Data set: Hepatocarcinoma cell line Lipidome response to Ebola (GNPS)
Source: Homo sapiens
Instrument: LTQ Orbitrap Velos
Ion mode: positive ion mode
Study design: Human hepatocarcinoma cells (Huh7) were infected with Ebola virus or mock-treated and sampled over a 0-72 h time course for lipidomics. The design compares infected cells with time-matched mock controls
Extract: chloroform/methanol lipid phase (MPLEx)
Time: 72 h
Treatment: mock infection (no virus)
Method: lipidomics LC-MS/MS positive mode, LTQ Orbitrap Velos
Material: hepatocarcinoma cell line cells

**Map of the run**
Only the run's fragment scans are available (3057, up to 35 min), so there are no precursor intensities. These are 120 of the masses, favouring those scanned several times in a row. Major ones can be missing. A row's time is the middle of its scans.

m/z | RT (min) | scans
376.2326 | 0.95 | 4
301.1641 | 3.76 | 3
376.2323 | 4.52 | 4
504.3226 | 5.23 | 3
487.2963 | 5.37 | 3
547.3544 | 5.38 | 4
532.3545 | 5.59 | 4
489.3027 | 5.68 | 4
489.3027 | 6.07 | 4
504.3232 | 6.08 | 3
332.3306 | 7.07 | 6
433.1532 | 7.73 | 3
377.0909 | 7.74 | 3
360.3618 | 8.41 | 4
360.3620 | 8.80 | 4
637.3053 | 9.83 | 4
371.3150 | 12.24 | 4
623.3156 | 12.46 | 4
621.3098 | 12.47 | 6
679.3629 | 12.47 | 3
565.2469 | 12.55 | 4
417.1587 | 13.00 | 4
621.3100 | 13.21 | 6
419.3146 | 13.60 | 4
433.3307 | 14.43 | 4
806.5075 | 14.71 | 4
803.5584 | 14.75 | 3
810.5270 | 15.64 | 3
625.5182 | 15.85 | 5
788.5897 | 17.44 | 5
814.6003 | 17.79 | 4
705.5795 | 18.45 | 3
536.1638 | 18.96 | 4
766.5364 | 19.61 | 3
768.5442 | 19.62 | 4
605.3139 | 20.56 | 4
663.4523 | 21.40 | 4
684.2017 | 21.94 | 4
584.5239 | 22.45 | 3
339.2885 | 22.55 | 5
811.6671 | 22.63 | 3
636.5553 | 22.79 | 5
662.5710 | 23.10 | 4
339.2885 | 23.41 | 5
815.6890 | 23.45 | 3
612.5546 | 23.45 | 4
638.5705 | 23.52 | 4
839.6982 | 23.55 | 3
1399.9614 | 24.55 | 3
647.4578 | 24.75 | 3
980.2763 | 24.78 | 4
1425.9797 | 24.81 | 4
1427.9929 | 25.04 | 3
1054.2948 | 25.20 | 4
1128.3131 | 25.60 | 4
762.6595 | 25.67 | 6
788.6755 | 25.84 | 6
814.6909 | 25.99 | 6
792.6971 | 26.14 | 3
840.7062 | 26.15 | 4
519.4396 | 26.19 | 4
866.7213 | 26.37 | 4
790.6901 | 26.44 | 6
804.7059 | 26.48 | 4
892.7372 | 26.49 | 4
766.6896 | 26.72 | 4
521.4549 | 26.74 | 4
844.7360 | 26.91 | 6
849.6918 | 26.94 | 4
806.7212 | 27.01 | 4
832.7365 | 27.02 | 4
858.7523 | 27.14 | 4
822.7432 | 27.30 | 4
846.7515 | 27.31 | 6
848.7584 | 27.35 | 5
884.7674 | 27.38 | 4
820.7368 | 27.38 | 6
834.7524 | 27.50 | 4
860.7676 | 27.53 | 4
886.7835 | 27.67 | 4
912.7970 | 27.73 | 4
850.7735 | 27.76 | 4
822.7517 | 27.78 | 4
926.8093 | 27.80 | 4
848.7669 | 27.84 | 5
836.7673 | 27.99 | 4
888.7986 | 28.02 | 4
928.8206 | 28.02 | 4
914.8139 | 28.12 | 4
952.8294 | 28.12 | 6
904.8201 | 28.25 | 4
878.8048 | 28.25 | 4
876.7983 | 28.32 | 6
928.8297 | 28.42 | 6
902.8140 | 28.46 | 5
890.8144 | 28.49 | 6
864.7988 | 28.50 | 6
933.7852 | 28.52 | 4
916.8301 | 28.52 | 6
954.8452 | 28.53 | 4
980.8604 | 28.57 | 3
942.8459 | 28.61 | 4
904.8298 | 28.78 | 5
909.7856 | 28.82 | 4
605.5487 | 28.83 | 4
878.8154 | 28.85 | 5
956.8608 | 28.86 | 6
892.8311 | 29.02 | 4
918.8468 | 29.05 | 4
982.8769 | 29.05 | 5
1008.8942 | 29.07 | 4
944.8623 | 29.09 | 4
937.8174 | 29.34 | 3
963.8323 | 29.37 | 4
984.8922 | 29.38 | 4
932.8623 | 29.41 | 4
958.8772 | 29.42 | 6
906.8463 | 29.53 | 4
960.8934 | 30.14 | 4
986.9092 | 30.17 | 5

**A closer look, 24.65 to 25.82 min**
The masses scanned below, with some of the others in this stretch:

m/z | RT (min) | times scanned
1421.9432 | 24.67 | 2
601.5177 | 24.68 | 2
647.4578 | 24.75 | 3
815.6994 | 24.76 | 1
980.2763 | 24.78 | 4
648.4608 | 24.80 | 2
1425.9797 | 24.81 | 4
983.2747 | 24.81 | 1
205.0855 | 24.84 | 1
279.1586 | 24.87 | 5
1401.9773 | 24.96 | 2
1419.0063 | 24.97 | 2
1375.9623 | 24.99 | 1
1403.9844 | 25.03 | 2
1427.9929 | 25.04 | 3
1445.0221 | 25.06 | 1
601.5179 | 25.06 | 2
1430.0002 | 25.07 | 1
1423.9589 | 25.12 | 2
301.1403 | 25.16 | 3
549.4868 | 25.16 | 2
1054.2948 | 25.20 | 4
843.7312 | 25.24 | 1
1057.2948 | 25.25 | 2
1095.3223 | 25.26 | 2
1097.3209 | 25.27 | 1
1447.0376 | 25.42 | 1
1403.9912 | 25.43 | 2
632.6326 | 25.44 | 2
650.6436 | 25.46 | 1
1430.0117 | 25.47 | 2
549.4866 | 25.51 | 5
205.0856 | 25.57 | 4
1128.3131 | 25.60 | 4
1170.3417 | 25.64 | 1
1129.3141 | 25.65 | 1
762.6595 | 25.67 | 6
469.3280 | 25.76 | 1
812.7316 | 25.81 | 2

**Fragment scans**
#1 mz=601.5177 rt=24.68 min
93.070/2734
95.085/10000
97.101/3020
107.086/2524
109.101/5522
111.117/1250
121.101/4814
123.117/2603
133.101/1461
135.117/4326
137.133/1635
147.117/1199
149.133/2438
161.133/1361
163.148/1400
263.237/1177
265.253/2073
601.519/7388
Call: Ion C39H69O4+, likely [M+H-H2O]+ of C39H70O5; structure open. Estimated probability 0.83.
Fragment ions:
93.070 C7H9+
95.085 C7H11+
97.101 C7H13+
107.086 C8H11+
109.101 C8H13+
111.117 C8H15+
121.101 C9H13+
123.117 C9H15+
133.101 C10H13+
135.117 C10H15+
137.133 C10H17+
147.117 C11H15+
149.133 C11H17+
161.133 C12H17+
163.148 C12H19+
263.237 C18H31O+
265.253 C18H33O+
601.519 precursor

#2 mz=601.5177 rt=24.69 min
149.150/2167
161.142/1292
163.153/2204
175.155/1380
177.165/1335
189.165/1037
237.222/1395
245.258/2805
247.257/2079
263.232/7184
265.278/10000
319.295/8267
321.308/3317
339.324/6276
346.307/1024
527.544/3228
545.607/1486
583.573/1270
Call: Ion formula probably C39H69O4+. Some main peaks are unassigned, so the spectrum may be mixed.

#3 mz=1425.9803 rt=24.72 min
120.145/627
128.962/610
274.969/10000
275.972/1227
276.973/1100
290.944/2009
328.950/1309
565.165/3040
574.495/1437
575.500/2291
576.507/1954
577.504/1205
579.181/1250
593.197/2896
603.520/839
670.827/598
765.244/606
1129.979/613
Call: Ion formula probably C77H144NaO17P2+. This scan alone may not settle the call.

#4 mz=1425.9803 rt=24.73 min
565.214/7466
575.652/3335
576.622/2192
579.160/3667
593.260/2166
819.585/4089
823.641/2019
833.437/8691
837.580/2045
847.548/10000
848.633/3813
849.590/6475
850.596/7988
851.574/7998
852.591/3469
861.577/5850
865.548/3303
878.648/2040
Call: Ion formula probably C77H144NaO17P2+. This scan alone may not settle the call. Some main peaks are unassigned, so the spectrum may be mixed.

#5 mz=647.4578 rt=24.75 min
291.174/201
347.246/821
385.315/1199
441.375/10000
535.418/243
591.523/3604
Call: Ion formula C42H64O3P+; adduct and structure open. This scan alone may not settle the call.

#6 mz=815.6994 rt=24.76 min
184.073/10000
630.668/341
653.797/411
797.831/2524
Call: Lipid: SM 42:1;O2 (C47H95N2O6P, [M+H]+).
Fragment ions:
184.073 C5H15NO4P+

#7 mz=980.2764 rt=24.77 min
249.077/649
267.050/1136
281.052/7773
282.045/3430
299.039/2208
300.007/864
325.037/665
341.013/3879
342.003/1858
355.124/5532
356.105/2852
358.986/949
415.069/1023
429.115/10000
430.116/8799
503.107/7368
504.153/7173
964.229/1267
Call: Reads as siloxane background ion. This scan alone may not settle the call. Estimated probability 0.93.

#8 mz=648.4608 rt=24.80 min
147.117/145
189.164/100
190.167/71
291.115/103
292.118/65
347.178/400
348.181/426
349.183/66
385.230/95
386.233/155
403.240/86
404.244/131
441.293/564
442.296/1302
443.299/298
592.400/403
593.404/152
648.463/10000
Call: Precursor loses C4H8 to 592.400. By mass alone: 147.117 C11H15+. No confident formula. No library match.

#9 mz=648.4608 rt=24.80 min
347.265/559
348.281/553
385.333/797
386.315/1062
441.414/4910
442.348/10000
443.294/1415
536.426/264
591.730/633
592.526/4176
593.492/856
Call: Ion formula C42H64O3P+; adduct and structure open. The selected precursor is its M+1 isotope peak.

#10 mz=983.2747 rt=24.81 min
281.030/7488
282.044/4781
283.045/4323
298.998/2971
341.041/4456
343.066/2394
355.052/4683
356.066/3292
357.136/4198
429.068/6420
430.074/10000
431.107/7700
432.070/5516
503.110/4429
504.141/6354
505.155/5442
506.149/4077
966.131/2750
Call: Reads as siloxane background ion. This scan alone may not settle the call. Estimated probability 0.93.

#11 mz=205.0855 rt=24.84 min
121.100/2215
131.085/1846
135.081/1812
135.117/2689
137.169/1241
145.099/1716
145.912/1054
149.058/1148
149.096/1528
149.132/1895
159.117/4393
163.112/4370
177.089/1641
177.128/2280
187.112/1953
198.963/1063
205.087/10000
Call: Ion formula probably C12H13O3+. This scan alone may not settle the call.

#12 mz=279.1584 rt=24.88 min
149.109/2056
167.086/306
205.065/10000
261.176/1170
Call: Ion formula probably C16H23O4+. This scan alone may not settle the call. Some main peaks are unassigned, so the spectrum may be mixed.

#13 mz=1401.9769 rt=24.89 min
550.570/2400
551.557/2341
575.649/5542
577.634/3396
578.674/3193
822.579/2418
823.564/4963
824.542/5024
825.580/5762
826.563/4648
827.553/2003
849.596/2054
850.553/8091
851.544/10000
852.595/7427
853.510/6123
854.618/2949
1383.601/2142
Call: Ion formula probably C77H143O17P2+. This ion alone may not settle the call. Some main peaks are unassigned, so the spectrum may be mixed.

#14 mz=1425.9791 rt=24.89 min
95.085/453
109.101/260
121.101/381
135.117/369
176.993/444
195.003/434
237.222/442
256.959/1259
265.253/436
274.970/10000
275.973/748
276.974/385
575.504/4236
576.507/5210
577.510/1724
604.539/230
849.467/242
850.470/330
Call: A weak lead: CL 68:3, C77H144O17P2, [M+Na]+. Estimated probability 0.56.
Fragment ions:
95.085 C7H11+
176.993 C3H7NaO5P+
195.003 C3H9NaO6P+
237.222 C16H29O+
256.959 C3H8NaO8P2+
265.253 C18H33O+
274.970 C3H10NaO9P2+

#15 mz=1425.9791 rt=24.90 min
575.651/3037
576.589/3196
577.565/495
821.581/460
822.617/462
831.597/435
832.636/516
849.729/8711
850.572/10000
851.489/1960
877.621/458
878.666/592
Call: Ion formula probably C77H144NaO17P2+. This scan alone may not settle the call. Some main peaks are unassigned, so the spectrum may be mixed.

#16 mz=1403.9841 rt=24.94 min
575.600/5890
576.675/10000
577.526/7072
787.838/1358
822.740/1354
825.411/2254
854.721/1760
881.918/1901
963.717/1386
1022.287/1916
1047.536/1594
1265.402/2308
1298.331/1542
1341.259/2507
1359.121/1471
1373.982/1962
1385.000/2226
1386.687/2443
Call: Ion formula probably C77H145O17P2+. This ion alone may not settle the call. Some main peaks are unassigned, so the spectrum may be mixed.

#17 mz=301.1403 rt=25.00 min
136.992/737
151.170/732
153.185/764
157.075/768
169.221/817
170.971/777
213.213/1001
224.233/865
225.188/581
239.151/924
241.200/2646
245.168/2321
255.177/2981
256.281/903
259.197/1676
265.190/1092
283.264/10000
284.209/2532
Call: Ion formula probably C16H22NaO4+. This scan alone may not settle the call. Some main peaks are unassigned, so the spectrum may be mixed.

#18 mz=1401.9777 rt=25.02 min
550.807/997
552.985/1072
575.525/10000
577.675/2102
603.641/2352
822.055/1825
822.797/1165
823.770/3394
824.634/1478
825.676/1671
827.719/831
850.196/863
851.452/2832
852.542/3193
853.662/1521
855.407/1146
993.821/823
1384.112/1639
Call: Ion formula probably C77H143O17P2+. This ion alone may not settle the call. Some main peaks are unassigned, so the spectrum may be mixed.

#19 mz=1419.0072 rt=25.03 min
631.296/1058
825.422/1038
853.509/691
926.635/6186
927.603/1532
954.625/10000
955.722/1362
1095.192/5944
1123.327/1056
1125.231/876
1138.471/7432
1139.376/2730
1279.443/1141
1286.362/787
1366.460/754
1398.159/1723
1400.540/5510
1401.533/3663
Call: Ion formula probably C77H146NO17P2+. This ion alone may not settle the call.

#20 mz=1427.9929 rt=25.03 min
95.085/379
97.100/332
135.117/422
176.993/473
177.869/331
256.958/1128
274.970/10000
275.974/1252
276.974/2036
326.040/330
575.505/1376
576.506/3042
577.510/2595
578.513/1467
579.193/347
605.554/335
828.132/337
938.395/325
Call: Ion formula probably C79H145O17P2+. The call may need more than this one scan.

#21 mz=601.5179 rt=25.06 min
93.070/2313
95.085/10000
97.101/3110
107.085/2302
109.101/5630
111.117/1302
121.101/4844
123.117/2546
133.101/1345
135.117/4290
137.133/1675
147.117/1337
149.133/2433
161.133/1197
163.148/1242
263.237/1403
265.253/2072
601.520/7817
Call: Ion C39H69O4+, likely [M+H-H2O]+ of C39H70O5; structure open. Estimated probability 0.83.
Fragment ions:
93.070 C7H9+
95.085 C7H11+
97.101 C7H13+
107.085 C8H11+
109.101 C8H13+
111.117 C8H15+
121.101 C9H13+
123.117 C9H15+
133.101 C10H13+
135.117 C10H15+
137.133 C10H17+
147.117 C11H15+
149.133 C11H17+
161.133 C12H17+
163.148 C12H19+
263.237 C18H31O+
265.253 C18H33O+
601.520 precursor

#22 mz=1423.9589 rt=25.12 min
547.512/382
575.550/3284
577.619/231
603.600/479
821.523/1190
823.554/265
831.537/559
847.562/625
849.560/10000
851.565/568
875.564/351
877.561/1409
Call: Ion formula probably C77H142NaO17P2+. This scan alone may not settle the call. Some main peaks are unassigned, so the spectrum may be mixed.

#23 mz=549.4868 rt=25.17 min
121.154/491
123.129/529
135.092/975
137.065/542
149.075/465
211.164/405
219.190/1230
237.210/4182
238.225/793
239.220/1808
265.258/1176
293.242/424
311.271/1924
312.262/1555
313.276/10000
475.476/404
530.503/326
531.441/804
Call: Ion formula C35H65O4+; adduct and structure open. This scan alone may not settle the call.

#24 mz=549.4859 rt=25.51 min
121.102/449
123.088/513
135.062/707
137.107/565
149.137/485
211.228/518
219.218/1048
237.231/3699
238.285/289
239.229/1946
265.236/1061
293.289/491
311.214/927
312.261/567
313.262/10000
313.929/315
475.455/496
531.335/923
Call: Ion formula C35H65O4+; adduct and structure open. This scan alone may not settle the call. Some main peaks are unassigned, so the spectrum may be mixed.

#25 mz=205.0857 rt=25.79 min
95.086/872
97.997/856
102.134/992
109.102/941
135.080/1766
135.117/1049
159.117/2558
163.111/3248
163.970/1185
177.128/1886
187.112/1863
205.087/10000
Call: Ion formula probably C12H13O3+. This scan alone may not settle the call.

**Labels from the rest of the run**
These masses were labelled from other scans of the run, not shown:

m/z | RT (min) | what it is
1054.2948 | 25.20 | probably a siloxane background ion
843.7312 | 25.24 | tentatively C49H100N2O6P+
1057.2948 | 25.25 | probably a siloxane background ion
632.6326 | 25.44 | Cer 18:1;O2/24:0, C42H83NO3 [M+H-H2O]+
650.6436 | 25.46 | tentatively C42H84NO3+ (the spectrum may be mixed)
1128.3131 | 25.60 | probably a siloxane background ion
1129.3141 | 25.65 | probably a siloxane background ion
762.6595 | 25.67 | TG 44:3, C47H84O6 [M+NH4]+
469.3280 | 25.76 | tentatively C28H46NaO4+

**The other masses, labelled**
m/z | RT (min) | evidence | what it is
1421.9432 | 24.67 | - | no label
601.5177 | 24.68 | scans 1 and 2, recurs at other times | probably C39H70O5 [M+H-H2O]+ (perhaps background, or a peak's tail)
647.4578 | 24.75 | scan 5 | probably C42H64O3P+
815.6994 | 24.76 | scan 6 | SM 42:1;O2, C47H95N2O6P [M+H]+
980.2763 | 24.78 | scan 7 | probably a siloxane background ion
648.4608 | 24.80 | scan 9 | perhaps an isotope peak of C42H64O3P+
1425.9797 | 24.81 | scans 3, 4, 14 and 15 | tentatively CL 68:3, C77H144O17P2 [M+Na]+
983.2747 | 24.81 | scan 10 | probably a siloxane background ion
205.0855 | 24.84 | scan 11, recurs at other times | tentatively C12H13O3+ (perhaps background, or a peak's tail)
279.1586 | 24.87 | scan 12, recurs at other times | tentatively C16H23O4+ (the spectrum may be mixed) (perhaps background, or a peak's tail)
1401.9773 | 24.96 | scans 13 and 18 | tentatively C77H143O17P2+ (the spectrum may be mixed)
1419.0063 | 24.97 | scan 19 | tentatively C77H146NO17P2+
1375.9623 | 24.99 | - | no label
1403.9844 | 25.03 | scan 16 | tentatively C77H145O17P2+ (the spectrum may be mixed)
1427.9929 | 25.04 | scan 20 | tentatively C79H145O17P2+
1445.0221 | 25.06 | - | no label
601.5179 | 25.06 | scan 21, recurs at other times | probably C39H70O5 [M+H-H2O]+ (perhaps background, or a peak's tail)
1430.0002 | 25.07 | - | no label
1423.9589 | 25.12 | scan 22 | tentatively C77H142NaO17P2+ (the spectrum may be mixed)
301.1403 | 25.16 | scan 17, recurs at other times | tentatively C16H22NaO4+ (the spectrum may be mixed) (perhaps background, or a peak's tail)
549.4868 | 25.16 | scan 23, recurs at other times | probably C35H65O4+ (perhaps background, or a peak's tail)
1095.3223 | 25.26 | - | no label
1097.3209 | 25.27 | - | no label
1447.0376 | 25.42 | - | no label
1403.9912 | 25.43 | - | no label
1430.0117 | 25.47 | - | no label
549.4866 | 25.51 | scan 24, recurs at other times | probably C35H65O4+ (the spectrum may be mixed) (perhaps background, or a peak's tail)
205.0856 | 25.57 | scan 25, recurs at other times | tentatively C12H13O3+ (perhaps background, or a peak's tail)
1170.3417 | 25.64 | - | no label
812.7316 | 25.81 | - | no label